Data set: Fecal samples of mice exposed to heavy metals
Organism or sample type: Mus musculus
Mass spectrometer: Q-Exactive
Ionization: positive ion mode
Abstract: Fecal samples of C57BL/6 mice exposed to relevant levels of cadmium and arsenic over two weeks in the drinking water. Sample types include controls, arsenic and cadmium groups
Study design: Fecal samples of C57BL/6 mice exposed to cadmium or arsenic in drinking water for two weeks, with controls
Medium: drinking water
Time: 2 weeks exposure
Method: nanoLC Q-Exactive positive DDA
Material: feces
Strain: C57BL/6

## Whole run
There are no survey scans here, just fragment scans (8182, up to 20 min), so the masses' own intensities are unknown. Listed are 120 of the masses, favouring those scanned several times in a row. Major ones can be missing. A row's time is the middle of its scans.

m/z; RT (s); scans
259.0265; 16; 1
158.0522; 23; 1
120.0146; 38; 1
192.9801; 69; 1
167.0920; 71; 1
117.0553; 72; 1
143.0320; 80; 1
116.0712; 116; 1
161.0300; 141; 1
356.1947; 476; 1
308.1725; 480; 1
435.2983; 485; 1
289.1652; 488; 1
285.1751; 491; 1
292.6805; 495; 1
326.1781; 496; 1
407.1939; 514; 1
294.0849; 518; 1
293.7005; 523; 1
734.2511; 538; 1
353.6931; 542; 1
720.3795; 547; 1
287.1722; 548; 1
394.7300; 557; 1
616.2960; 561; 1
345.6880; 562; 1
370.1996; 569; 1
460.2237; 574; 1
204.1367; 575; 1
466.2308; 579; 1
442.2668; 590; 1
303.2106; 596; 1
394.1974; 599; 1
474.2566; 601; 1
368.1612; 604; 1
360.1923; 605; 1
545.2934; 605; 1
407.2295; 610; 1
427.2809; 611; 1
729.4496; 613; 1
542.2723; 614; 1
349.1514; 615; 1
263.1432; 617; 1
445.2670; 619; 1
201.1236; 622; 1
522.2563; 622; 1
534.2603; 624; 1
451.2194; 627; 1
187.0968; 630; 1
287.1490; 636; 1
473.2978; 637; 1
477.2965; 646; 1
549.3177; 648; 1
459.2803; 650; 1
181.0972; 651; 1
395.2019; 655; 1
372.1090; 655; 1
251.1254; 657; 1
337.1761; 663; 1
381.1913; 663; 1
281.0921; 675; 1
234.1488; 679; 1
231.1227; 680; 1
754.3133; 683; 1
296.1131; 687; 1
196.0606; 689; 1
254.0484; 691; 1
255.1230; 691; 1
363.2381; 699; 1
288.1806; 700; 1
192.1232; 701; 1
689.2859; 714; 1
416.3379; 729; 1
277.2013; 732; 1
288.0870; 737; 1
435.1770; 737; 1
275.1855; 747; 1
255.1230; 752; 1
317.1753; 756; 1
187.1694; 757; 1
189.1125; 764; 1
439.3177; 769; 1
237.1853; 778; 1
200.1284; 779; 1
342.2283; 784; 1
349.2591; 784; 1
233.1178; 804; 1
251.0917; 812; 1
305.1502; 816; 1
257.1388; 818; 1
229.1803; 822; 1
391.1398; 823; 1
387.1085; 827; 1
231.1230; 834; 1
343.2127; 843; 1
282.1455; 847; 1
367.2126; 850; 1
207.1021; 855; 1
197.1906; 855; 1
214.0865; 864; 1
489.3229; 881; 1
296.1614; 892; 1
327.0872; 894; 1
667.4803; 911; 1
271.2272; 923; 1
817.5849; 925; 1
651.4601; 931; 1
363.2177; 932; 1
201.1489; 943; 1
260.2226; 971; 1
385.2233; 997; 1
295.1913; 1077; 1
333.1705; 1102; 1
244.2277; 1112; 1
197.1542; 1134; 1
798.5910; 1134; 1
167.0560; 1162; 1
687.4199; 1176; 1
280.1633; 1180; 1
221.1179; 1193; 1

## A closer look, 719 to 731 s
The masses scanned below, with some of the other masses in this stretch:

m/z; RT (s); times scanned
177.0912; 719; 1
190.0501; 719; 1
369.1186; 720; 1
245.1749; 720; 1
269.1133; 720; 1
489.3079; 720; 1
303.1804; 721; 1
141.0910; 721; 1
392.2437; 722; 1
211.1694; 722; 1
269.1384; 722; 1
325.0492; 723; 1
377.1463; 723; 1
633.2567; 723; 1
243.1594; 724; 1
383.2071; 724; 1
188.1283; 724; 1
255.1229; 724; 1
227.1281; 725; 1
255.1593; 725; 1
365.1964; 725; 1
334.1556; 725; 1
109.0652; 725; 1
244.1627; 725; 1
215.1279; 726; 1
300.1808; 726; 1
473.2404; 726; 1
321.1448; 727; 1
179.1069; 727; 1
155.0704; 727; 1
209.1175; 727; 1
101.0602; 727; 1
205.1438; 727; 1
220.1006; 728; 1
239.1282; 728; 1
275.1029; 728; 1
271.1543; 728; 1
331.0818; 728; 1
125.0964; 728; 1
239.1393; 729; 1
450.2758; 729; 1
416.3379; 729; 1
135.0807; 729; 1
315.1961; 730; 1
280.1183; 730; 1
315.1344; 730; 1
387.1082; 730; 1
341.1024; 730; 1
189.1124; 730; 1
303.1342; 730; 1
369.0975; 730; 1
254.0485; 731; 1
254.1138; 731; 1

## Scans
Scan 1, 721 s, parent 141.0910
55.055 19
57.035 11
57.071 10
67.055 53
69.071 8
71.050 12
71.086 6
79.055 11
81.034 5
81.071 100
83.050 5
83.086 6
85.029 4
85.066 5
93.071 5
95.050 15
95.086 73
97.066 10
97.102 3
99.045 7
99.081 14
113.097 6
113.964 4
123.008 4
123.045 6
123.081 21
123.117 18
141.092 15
Ion C8H13O2+, likely [M+H]+ of C8H12O2; structure open.
Fragment ions:
  55.055: C4H7+ (C4H6O2 lost)
  57.035: C3H5O+ (C5H8O lost)
  57.071: C4H9+ (C4H4O2 lost)
  67.055: C5H7+ (C3H6O2 lost)
  69.071: C5H9+ (C3H4O2 lost)
  71.050: C4H7O+ (C4H6O lost)
  71.086: C5H11+ (C3H2O2 lost)
  79.055: C6H7+ (C2H6O2 lost)
  81.034: C5H5O+ (C3H8O lost)
  81.071: C6H9+ (C2H4O2 lost)
  83.050: C5H7O+ (C3H6O lost)
  83.086: C6H11+ (C2H2O2 lost)
  85.029: C4H5O2+ (C4H8 lost)
  85.066: C5H9O+ (C3H4O lost)
  93.071: C7H9+ (CH4O2 lost)
  95.050: C6H7O+ (C2H6O lost)
  95.086: C7H11+ (CH2O2 lost)
  97.066: C6H9O+ (C2H4O lost)
  99.045: C5H7O2+ (C3H6 lost)
  99.081: C6H11O+ (C2H2O lost)
  113.097: C7H13O+ (CO lost)
  123.081: C8H11O+ (H2O lost)
  141.092: C8H13O2+ (precursor)

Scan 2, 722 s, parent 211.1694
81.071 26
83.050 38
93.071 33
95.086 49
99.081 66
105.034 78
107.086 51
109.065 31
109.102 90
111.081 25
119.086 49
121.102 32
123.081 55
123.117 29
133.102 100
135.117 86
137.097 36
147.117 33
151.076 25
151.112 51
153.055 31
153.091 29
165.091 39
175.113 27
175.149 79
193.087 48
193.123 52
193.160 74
Ion C13H23O2+, likely [M+H]+ of C13H22O2; structure open.
Fragment ions:
  81.071: C6H9+ (C7H14O2 lost)
  83.050: C5H7O+ (C8H16O lost)
  93.071: C7H9+ (C6H14O2 lost)
  95.086: C7H11+ (C6H12O2 lost)
  99.081: C6H11O+ (C7H12O lost)
  107.086: C8H11+ (C5H12O2 lost)
  109.065: C7H9O+ (C6H14O lost)
  109.102: C8H13+ (C5H10O2 lost)
  111.081: C7H11O+ (C6H12O lost)
  121.102: C9H13+ (C4H10O2 lost)
  123.081: C8H11O+ (C5H12O lost)
  123.117: C9H15+ (C4H8O2 lost)
  133.102: C10H13+
  135.117: C10H15+ (C3H8O2 lost)
  137.097: C9H13O+ (C4H10O lost)
  147.117: C11H15+
  151.112: C10H15O+ (C3H8O lost)
  153.091: C9H13O2+ (C4H10 lost)
  175.149: C13H19+ (2 H2O lost)
  193.160: C13H21O+ (H2O lost)

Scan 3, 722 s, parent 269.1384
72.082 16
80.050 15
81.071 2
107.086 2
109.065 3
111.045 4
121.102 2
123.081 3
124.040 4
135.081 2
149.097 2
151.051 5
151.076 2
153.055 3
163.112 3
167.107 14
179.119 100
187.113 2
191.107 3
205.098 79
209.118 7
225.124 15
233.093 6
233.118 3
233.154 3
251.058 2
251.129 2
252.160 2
Composition C14H21O5+; not identified further. A better scan would help confirm this. Some main peaks are unassigned, so the spectrum may be mixed.

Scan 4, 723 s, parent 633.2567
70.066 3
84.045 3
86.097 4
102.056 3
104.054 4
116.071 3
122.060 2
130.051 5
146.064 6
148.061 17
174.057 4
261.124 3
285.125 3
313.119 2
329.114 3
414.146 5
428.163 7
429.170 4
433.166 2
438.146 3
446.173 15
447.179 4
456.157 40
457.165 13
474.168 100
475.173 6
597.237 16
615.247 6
Ion C33H37N4O9+, likely [M+H]+ of C33H36N4O9; structure open.
Fragment ions:
  130.051: C5H8NO3+
  148.061: C5H10NO4+
  414.146: C24H20N3O4+
  428.163: C25H22N3O4+
  446.173: C25H24N3O5+ (C8H13NO4 lost)
  456.157: C26H22N3O5+ (C7H15NO4 lost)
  457.165: C23H25N2O8+ (C10H12N2O lost)
  474.168: C26H24N3O6+ (C7H13NO3 lost)
  597.237: C33H33N4O7+ (2 H2O lost)
  615.247: C33H35N4O8+ (H2O lost)

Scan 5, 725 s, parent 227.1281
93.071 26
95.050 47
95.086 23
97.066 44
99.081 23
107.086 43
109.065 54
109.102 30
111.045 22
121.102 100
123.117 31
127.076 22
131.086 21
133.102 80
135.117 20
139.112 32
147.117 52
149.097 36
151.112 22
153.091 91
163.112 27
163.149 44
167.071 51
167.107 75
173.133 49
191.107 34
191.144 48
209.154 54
Composition C12H19O4+; not identified further.
Fragment ions:
  93.071: C7H9+ (C5H10O4 lost)
  95.050: C6H7O+ (C6H12O3 lost)
  95.086: C7H11+ (C5H8O4 lost)
  97.066: C6H9O+ (C6H10O3 lost)
  99.081: C6H11O+ (C6H8O3 lost)
  107.086: C8H11+ (C4H8O4 lost)
  109.065: C7H9O+ (C5H10O3 lost)
  109.102: C8H13+ (C4H6O4 lost)
  111.045: C6H7O2+ (C6H12O2 lost)
  121.102: C9H13+ (C3H6O4 lost)
  123.117: C9H15+ (C3H4O4 lost)
  127.076: C7H11O2+ (C5H8O2 lost)
  131.086: C10H11+
  133.102: C10H13+ (C2H6O4 lost)
  135.117: C10H15+ (C2H4O4 lost)
  139.112: C9H15O+ (C3H4O3 lost)
  147.117: C11H15+ (CH4O4 lost)
  149.097: C10H13O+ (C2H6O3 lost)
  151.112: C10H15O+ (C2H4O3 lost)
  153.091: C9H13O2+ (C3H6O2 lost)
  163.112: C11H15O+ (CH2O2 + H2O lost)
  167.071: C9H11O3+ (C3H8O lost)
  167.107: C10H15O2+ (C2H4O2 lost)
  191.107: C12H15O2+ (2 H2O lost)

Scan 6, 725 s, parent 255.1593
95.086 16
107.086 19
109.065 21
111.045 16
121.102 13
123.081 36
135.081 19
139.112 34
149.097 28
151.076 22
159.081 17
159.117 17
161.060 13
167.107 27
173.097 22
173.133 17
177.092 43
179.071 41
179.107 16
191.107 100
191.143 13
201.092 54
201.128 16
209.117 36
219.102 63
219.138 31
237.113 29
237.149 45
Ion C14H23O4+, likely [M+H]+ of C14H22O4; structure open. A better scan would help confirm this.
Fragment ions:
  95.086: C7H11+ (C7H12O4 lost)
  107.086: C8H11+ (C6H12O4 lost)
  109.065: C7H9O+ (C7H14O3 lost)
  111.045: C6H7O2+ (C8H16O2 lost)
  121.102: C9H13+ (C5H10O4 lost)
  123.081: C8H11O+ (C6H12O3 lost)
  135.081: C9H11O+ (C5H12O3 lost)
  139.112: C9H15O+ (C5H8O3 lost)
  149.097: C10H13O+ (C4H10O3 lost)
  151.076: C9H11O2+ (C5H12O2 lost)
  159.081: C11H11O+
  159.117: C12H15+
  167.107: C10H15O2+ (C4H8O2 lost)
  173.097: C12H13O+
  173.133: C13H17+
  177.092: C11H13O2+
  179.107: C11H15O2+ (C3H8O2 lost)
  191.107: C12H15O2+
  191.143: C13H19O+ (CH2O2 + H2O lost)
  201.128: C14H17O+ (3 H2O lost)
  237.149: C14H21O3+ (H2O lost)

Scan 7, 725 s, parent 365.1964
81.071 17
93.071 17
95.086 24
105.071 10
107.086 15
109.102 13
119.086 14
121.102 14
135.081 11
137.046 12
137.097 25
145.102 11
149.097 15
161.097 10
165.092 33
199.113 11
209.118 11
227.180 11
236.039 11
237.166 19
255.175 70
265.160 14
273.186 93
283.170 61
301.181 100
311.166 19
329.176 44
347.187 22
Composition C20H29O6+; not identified further.
Fragment ions:
  81.071: C6H9+
  93.071: C7H9+
  95.086: C7H11+
  105.071: C8H9+
  107.086: C8H11+
  109.102: C8H13+
  119.086: C9H11+
  121.102: C9H13+
  135.081: C9H11O+
  137.097: C9H13O+
  145.102: C11H13+
  149.097: C10H13O+
  161.097: C11H13O+
  165.092: C10H13O2+
  199.113: C14H15O+ (C6H14O5 lost)
  209.118: C12H17O3+ (C8H12O3 lost)
  227.180: C17H23+ (C3H6O6 lost)
  237.166: C18H21+
  255.175: C18H23O+ (C2H6O5 lost)
  265.160: C19H21O+
  273.186: C18H25O2+ (C2H4O4 lost)
  283.170: C19H23O2+
  301.181: C19H25O3+ (CH2O2 + H2O lost)
  311.166: C20H23O3+ (3 H2O lost)
  329.176: C20H25O4+ (2 H2O lost)
  347.187: C20H27O5+ (H2O lost)

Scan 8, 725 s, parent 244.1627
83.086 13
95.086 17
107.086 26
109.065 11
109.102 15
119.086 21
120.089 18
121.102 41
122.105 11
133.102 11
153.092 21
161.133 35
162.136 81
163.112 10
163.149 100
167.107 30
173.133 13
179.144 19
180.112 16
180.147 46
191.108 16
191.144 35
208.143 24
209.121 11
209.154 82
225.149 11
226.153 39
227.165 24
Losses from the precursor: H2O to 226.153, 2 H2O to 208.143, CH2O2 + H2O to 180.147.

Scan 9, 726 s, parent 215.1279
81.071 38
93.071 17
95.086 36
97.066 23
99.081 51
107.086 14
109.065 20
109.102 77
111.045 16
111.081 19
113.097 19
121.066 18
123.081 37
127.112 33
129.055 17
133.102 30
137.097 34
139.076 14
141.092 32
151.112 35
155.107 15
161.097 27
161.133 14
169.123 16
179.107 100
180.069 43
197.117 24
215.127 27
Composition C11H19O4+; not identified further.
Fragment ions:
  81.071: C6H9+ (C5H10O4 lost)
  93.071: C7H9+ (C4H10O4 lost)
  95.086: C7H11+ (C4H8O4 lost)
  97.066: C6H9O+ (C5H10O3 lost)
  99.081: C6H11O+ (C5H8O3 lost)
  107.086: C8H11+ (C3H8O4 lost)
  109.065: C7H9O+ (C4H10O3 lost)
  109.102: C8H13+ (C3H6O4 lost)
  111.045: C6H7O2+ (C5H12O2 lost)
  111.081: C7H11O+ (C4H8O3 lost)
  113.097: C7H13O+ (C4H6O3 lost)
  121.066: C8H9O+
  123.081: C8H11O+ (C3H8O3 lost)
  127.112: C8H15O+ (C3H4O3 lost)
  129.055: C6H9O3+ (C5H10O lost)
  133.102: C10H13+
  137.097: C9H13O+ (C2H6O3 lost)
  139.076: C8H11O2+ (C3H8O2 lost)
  141.092: C8H13O2+ (C3H6O2 lost)
  151.112: C10H15O+ (CH2O2 + H2O lost)
  155.107: C9H15O2+ (C2H4O2 lost)
  161.097: C11H13O+ (3 H2O lost)
  169.123: C10H17O2+ (CH2O2 lost)
  179.107: C11H15O2+ (2 H2O lost)
  197.117: C11H17O3+ (H2O lost)
  215.127: C11H19O4+ (precursor)

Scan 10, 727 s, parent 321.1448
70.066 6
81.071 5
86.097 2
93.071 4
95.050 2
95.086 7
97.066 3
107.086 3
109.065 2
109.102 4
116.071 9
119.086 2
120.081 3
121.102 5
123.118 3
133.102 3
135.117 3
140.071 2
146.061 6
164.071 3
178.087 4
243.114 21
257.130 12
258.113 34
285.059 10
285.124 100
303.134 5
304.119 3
Ion C16H21N2O5+, likely [M+H]+ of C16H20N2O5; structure open.
Fragment ions:
  70.066: C4H8N+
  81.071: C6H9+
  95.086: C7H11+
  109.102: C8H13+
  116.071: C5H10NO2+
  121.102: C9H13+
  146.061: C9H8NO+ (C7H13NO4 lost)
  243.114: C14H15N2O2+ (C2H6O3 lost)
  257.130: C15H17N2O2+ (CH2O2 + H2O lost)
  258.113: C15H16NO3+ (CH5NO2 lost)
  285.124: C16H17N2O3+ (2 H2O lost)
  303.134: C16H19N2O4+ (H2O lost)

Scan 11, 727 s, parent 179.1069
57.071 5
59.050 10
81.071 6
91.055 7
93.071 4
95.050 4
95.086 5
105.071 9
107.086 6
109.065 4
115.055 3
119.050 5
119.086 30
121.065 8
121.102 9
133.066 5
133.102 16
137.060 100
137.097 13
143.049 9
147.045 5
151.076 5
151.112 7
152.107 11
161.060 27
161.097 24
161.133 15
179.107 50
Composition C11H15O2+; not identified further.
Fragment ions:
  57.071: C4H9+ (C7H6O2 lost)
  59.050: C3H7O+ (C8H8O lost)
  81.071: C6H9+ (C5H6O2 lost)
  91.055: C7H7+ (C4H8O2 lost)
  93.071: C7H9+ (C4H6O2 lost)
  95.086: C7H11+ (C4H4O2 lost)
  105.071: C8H9+ (C3H6O2 lost)
  107.086: C8H11+ (C3H4O2 lost)
  119.050: C8H7O+ (C3H8O lost)
  119.086: C9H11+ (C2H4O2 lost)
  121.065: C8H9O+ (C3H6O lost)
  121.102: C9H13+ (C2H2O2 lost)
  133.066: C9H9O+ (C2H6O lost)
  133.102: C10H13+ (CH2O2 lost)
  137.060: C8H9O2+ (C3H6 lost)
  137.097: C9H13O+ (C2H2O lost)
  151.076: C9H11O2+ (C2H4 lost)
  151.112: C10H15O+ (CO lost)
  161.097: C11H13O+ (H2O lost)
  179.107: C11H15O2+ (precursor)

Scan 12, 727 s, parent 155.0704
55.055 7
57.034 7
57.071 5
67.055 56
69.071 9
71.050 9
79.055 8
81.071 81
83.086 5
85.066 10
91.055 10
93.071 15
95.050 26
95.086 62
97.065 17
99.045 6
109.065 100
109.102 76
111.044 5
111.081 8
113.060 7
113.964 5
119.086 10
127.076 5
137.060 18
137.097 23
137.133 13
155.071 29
Ion C8H11O3+, likely [M+H]+ of C8H10O3; structure open.
Fragment ions:
  55.055: C4H7+ (C4H4O3 lost)
  57.034: C3H5O+ (C5H6O2 lost)
  57.071: C4H9+ (C4H2O3 lost)
  67.055: C5H7+ (C3H4O3 lost)
  69.071: C5H9+ (C3H2O3 lost)
  71.050: C4H7O+ (C4H4O2 lost)
  79.055: C6H7+ (C2H4O3 lost)
  81.071: C6H9+ (C2H2O3 lost)
  83.086: C6H11+ (C2O3 lost)
  85.066: C5H9O+ (C3H2O2 lost)
  91.055: C7H7+ (CH2O2 + H2O lost)
  93.071: C7H9+ (CH2O3 lost)
  95.050: C6H7O+ (C2H4O2 lost)
  97.065: C6H9O+ (C2H2O2 lost)
  99.045: C5H7O2+ (C3H4O lost)
  109.065: C7H9O+ (CH2O2 lost)
  111.044: C6H7O2+ (C2H4O lost)
  111.081: C7H11O+ (CO2 lost)
  113.060: C6H9O2+ (C2H2O lost)
  127.076: C7H11O2+ (CO lost)
  137.060: C8H9O2+ (H2O lost)
  155.071: C8H11O3+ (precursor)

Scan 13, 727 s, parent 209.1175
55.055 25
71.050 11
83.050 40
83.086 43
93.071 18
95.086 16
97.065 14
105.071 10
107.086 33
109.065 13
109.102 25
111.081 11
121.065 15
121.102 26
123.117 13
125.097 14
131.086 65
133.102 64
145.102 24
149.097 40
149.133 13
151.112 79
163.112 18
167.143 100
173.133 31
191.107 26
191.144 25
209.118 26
Composition C12H17O3+; not identified further.
Fragment ions:
  55.055: C4H7+ (C8H10O3 lost)
  71.050: C4H7O+ (C8H10O2 lost)
  83.050: C5H7O+ (C7H10O2 lost)
  83.086: C6H11+ (C6H6O3 lost)
  93.071: C7H9+ (C5H8O3 lost)
  95.086: C7H11+ (C5H6O3 lost)
  97.065: C6H9O+ (C6H8O2 lost)
  105.071: C8H9+ (C4H8O3 lost)
  107.086: C8H11+ (C4H6O3 lost)
  109.065: C7H9O+ (C5H8O2 lost)
  109.102: C8H13+ (C4H4O3 lost)
  111.081: C7H11O+ (C5H6O2 lost)
  121.065: C8H9O+ (C4H8O2 lost)
  121.102: C9H13+ (C3H4O3 lost)
  123.117: C9H15+ (C3H2O3 lost)
  125.097: C8H13O+ (C4H4O2 lost)
  131.086: C10H11+ (C2H6O3 lost)
  133.102: C10H13+ (C2H4O3 lost)
  145.102: C11H13+ (CH2O2 + H2O lost)
  149.097: C10H13O+ (C2H4O2 lost)
  151.112: C10H15O+ (C2H2O2 lost)
  163.112: C11H15O+ (CH2O2 lost)
  191.107: C12H15O2+ (H2O lost)
  209.118: C12H17O3+ (precursor)

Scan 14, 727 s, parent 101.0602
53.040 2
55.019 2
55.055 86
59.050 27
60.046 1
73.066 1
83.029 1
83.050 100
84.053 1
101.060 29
Ion C5H9O2+, likely [M+H]+ of C5H8O2; structure open. Likely class: Lactones.
Structure candidates for C5H8O2 [M+H]+, most likely first:
  5-valerolactone, O=C1CCCCO1 24%
  pent-2-enoic acid, CCC=CC(=O)O 9%
  4-ethyloxetan-2-one, CCC1CC(=O)O1 5%
  none of these 62%
Fragment ions:
  55.055: C4H7+ (CH2O2 lost)
  59.050: C3H7O+ (C2H2O lost)
  83.050: C5H7O+ (H2O lost)
  101.060: C5H9O2+ (precursor)

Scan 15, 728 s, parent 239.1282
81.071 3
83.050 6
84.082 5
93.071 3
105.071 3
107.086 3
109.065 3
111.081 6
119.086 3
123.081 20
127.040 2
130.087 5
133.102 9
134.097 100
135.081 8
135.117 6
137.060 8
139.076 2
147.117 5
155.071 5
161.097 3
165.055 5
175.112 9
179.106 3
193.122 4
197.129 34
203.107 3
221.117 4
Composition C13H19O4+; not identified further. Some main peaks are unassigned, so the spectrum may be mixed.

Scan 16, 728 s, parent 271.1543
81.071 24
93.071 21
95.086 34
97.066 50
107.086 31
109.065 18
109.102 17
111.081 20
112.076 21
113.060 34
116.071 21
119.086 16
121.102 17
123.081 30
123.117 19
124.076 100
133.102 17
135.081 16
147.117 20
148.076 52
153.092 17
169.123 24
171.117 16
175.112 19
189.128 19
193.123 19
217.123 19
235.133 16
Losses from the precursor: 2 H2O to 235.133, 3 H2O to 217.123, C6H10O5 to 109.102. Low-mass fragments fit 147.117 C11H15+, 135.081 C9H11O+, 133.102 C10H13+, 124.076 C7H10NO+, 123.117 C9H15+, 123.081 C8H11O+, 121.102 C9H13+, 119.086 C9H11+, 113.060 C6H9O2+, 112.076 C6H10NO+, 111.081 C7H11O+, 109.102 C8H13+, 109.065 C7H9O+, 107.086 C8H11+, 97.066 C6H9O+, 95.086 C7H11+, 93.071 C7H9+, 81.071 C6H9+.

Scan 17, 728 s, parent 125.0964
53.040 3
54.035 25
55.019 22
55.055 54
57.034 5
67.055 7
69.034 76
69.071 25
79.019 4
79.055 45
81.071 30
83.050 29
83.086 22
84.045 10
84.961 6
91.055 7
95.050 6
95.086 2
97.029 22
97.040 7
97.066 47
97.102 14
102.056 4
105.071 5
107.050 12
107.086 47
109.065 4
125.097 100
Composition C8H13O+; not identified further.
Fragment ions:
  53.040: C4H5+ (C4H8O lost)
  55.019: C3H3O+ (C5H10 lost)
  55.055: C4H7+ (C4H6O lost)
  57.034: C3H5O+ (C5H8 lost)
  67.055: C5H7+ (C3H6O lost)
  69.034: C4H5O+ (C4H8 lost)
  69.071: C5H9+ (C3H4O lost)
  79.055: C6H7+ (C2H6O lost)
  81.071: C6H9+ (C2H4O lost)
  83.050: C5H7O+ (C3H6 lost)
  83.086: C6H11+ (C2H2O lost)
  91.055: C7H7+
  95.050: C6H7O+ (C2H6 lost)
  97.066: C6H9O+ (C2H4 lost)
  97.102: C7H13+ (CO lost)
  107.086: C8H11+ (H2O lost)
  109.065: C7H9O+ (CH4 lost)
  125.097: C8H13O+ (precursor)

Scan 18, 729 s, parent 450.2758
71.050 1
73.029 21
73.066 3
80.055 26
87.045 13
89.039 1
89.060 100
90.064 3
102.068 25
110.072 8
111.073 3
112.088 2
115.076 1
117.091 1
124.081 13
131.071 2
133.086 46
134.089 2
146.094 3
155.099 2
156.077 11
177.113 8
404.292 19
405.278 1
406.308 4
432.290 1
Low-mass fragments fit 156.077 C6H10N3O2+, 110.072 C5H8N3+, 89.060 C4H9O2+, 87.045 C4H7O2+, 73.029 C3H5O2+. Possible markers: 89.060 (polyethylene glycol unit).

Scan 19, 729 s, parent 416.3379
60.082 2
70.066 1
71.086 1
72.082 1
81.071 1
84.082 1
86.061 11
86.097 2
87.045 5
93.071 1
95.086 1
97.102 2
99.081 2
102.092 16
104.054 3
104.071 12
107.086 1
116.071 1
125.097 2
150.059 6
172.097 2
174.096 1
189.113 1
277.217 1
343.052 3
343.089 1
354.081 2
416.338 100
Tentative formulas, best first: C23H46NO5+ 0.76. Under C23H46NO5+: peaks explained: 189.113 C9H17O4+, 172.097 C8H14NO3+, 125.097 C8H13O+, 116.071 C5H10NO2+, 107.086 C8H11+, 104.071 C4H10NO2+, 102.092 C5H12NO+, 99.081 C6H11O+, 97.102 C7H13+, 95.086 C7H11+, 93.071 C7H9+, 87.045 C4H7O2+, 86.097 C5H12N+, 86.061 C4H8NO+, 84.082 C5H10N+, 81.071 C6H9+, 72.082 C4H10N+, 71.086 C5H11+, 70.066 C4H8N+, 60.082 C3H10N+.

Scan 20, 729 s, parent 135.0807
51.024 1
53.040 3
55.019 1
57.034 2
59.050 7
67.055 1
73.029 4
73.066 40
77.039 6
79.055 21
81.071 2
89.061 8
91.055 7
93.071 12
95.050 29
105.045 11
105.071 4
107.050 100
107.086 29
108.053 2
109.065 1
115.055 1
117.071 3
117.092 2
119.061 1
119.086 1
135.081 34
Composition C9H11O+; not identified further.
Fragment ions:
  59.050: C3H7O+ (C6H4 lost)
  77.039: C6H5+ (C3H6O lost)
  79.055: C6H7+ (C3H4O lost)
  91.055: C7H7+ (C2H4O lost)
  93.071: C7H9+ (C2H2O lost)
  95.050: C6H7O+ (C3H4 lost)
  107.050: C7H7O+ (C2H4 lost)
  107.086: C8H11+ (CO lost)
  135.081: C9H11O+ (precursor)

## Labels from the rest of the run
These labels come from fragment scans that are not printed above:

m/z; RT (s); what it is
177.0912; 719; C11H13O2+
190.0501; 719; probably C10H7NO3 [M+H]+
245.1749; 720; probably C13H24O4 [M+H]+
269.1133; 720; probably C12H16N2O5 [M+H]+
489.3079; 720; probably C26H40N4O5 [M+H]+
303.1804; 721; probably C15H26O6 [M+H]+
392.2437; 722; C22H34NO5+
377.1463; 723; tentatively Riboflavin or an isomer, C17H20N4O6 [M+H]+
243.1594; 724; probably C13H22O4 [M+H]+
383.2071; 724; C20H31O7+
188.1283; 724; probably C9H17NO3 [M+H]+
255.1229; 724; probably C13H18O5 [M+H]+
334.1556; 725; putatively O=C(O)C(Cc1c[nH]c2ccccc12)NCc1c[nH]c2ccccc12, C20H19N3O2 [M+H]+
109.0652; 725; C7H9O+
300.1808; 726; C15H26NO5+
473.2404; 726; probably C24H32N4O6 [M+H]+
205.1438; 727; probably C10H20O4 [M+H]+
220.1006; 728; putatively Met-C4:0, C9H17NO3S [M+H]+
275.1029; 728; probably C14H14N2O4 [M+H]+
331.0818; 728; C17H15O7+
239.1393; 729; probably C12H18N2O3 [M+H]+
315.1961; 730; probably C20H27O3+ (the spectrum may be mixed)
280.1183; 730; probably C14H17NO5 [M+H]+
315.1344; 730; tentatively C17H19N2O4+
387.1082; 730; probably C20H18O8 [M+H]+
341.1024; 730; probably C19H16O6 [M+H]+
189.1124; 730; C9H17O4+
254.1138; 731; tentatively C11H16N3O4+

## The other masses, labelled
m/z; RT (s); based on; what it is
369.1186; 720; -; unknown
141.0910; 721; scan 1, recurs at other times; probably C8H12O2 [M+H]+ (perhaps background, or a peak's tail)
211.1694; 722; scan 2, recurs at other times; probably C13H22O2 [M+H]+ (perhaps background, or a peak's tail)
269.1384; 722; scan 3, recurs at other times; probably C14H21O5+ (the spectrum may be mixed) (perhaps background, or a peak's tail)
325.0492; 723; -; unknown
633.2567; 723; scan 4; probably C33H36N4O9 [M+H]+
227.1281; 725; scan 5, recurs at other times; C12H19O4+ (perhaps background, or a peak's tail)
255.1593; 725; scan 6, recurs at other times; probably C14H22O4 [M+H]+ (perhaps background, or a peak's tail)
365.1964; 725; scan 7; C20H29O6+
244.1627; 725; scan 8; unknown
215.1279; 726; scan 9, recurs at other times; C11H19O4+ (perhaps background, or a peak's tail)
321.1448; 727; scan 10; probably C16H20N2O5 [M+H]+
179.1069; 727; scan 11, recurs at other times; C11H15O2+ (perhaps background, or a peak's tail)
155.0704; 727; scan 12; probably C8H10O3 [M+H]+
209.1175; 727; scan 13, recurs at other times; C12H17O3+ (perhaps background, or a peak's tail)
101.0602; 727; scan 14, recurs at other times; probably C5H8O2 [M+H]+ (perhaps background, or a peak's tail)
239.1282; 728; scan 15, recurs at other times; probably C13H19O4+ (the spectrum may be mixed) (perhaps background, or a peak's tail)
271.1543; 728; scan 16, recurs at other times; unknown (perhaps background, or a peak's tail)
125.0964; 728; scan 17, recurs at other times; C8H13O+ (perhaps background, or a peak's tail)
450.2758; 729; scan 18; unknown
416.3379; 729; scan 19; unknown
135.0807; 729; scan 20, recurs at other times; C9H11O+ (perhaps background, or a peak's tail)
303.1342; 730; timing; probably [M+H-H2O]+ of the molecule that gives 321.1448 (C16H20N2O5)
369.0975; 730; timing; probably [M+H-H2O]+ of the molecule that gives 387.1082 (C20H18O8)
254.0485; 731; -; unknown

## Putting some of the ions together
- At 727 s, 2 masses probably come from one molecule, C16H20N2O5: 321.1448 [M+H]+ and 303.1342 [M+H-H2O]+.
- At 730 s, 2 masses probably come from one molecule, C20H18O8: 387.1082 [M+H]+ and 369.0975 [M+H-H2O]+.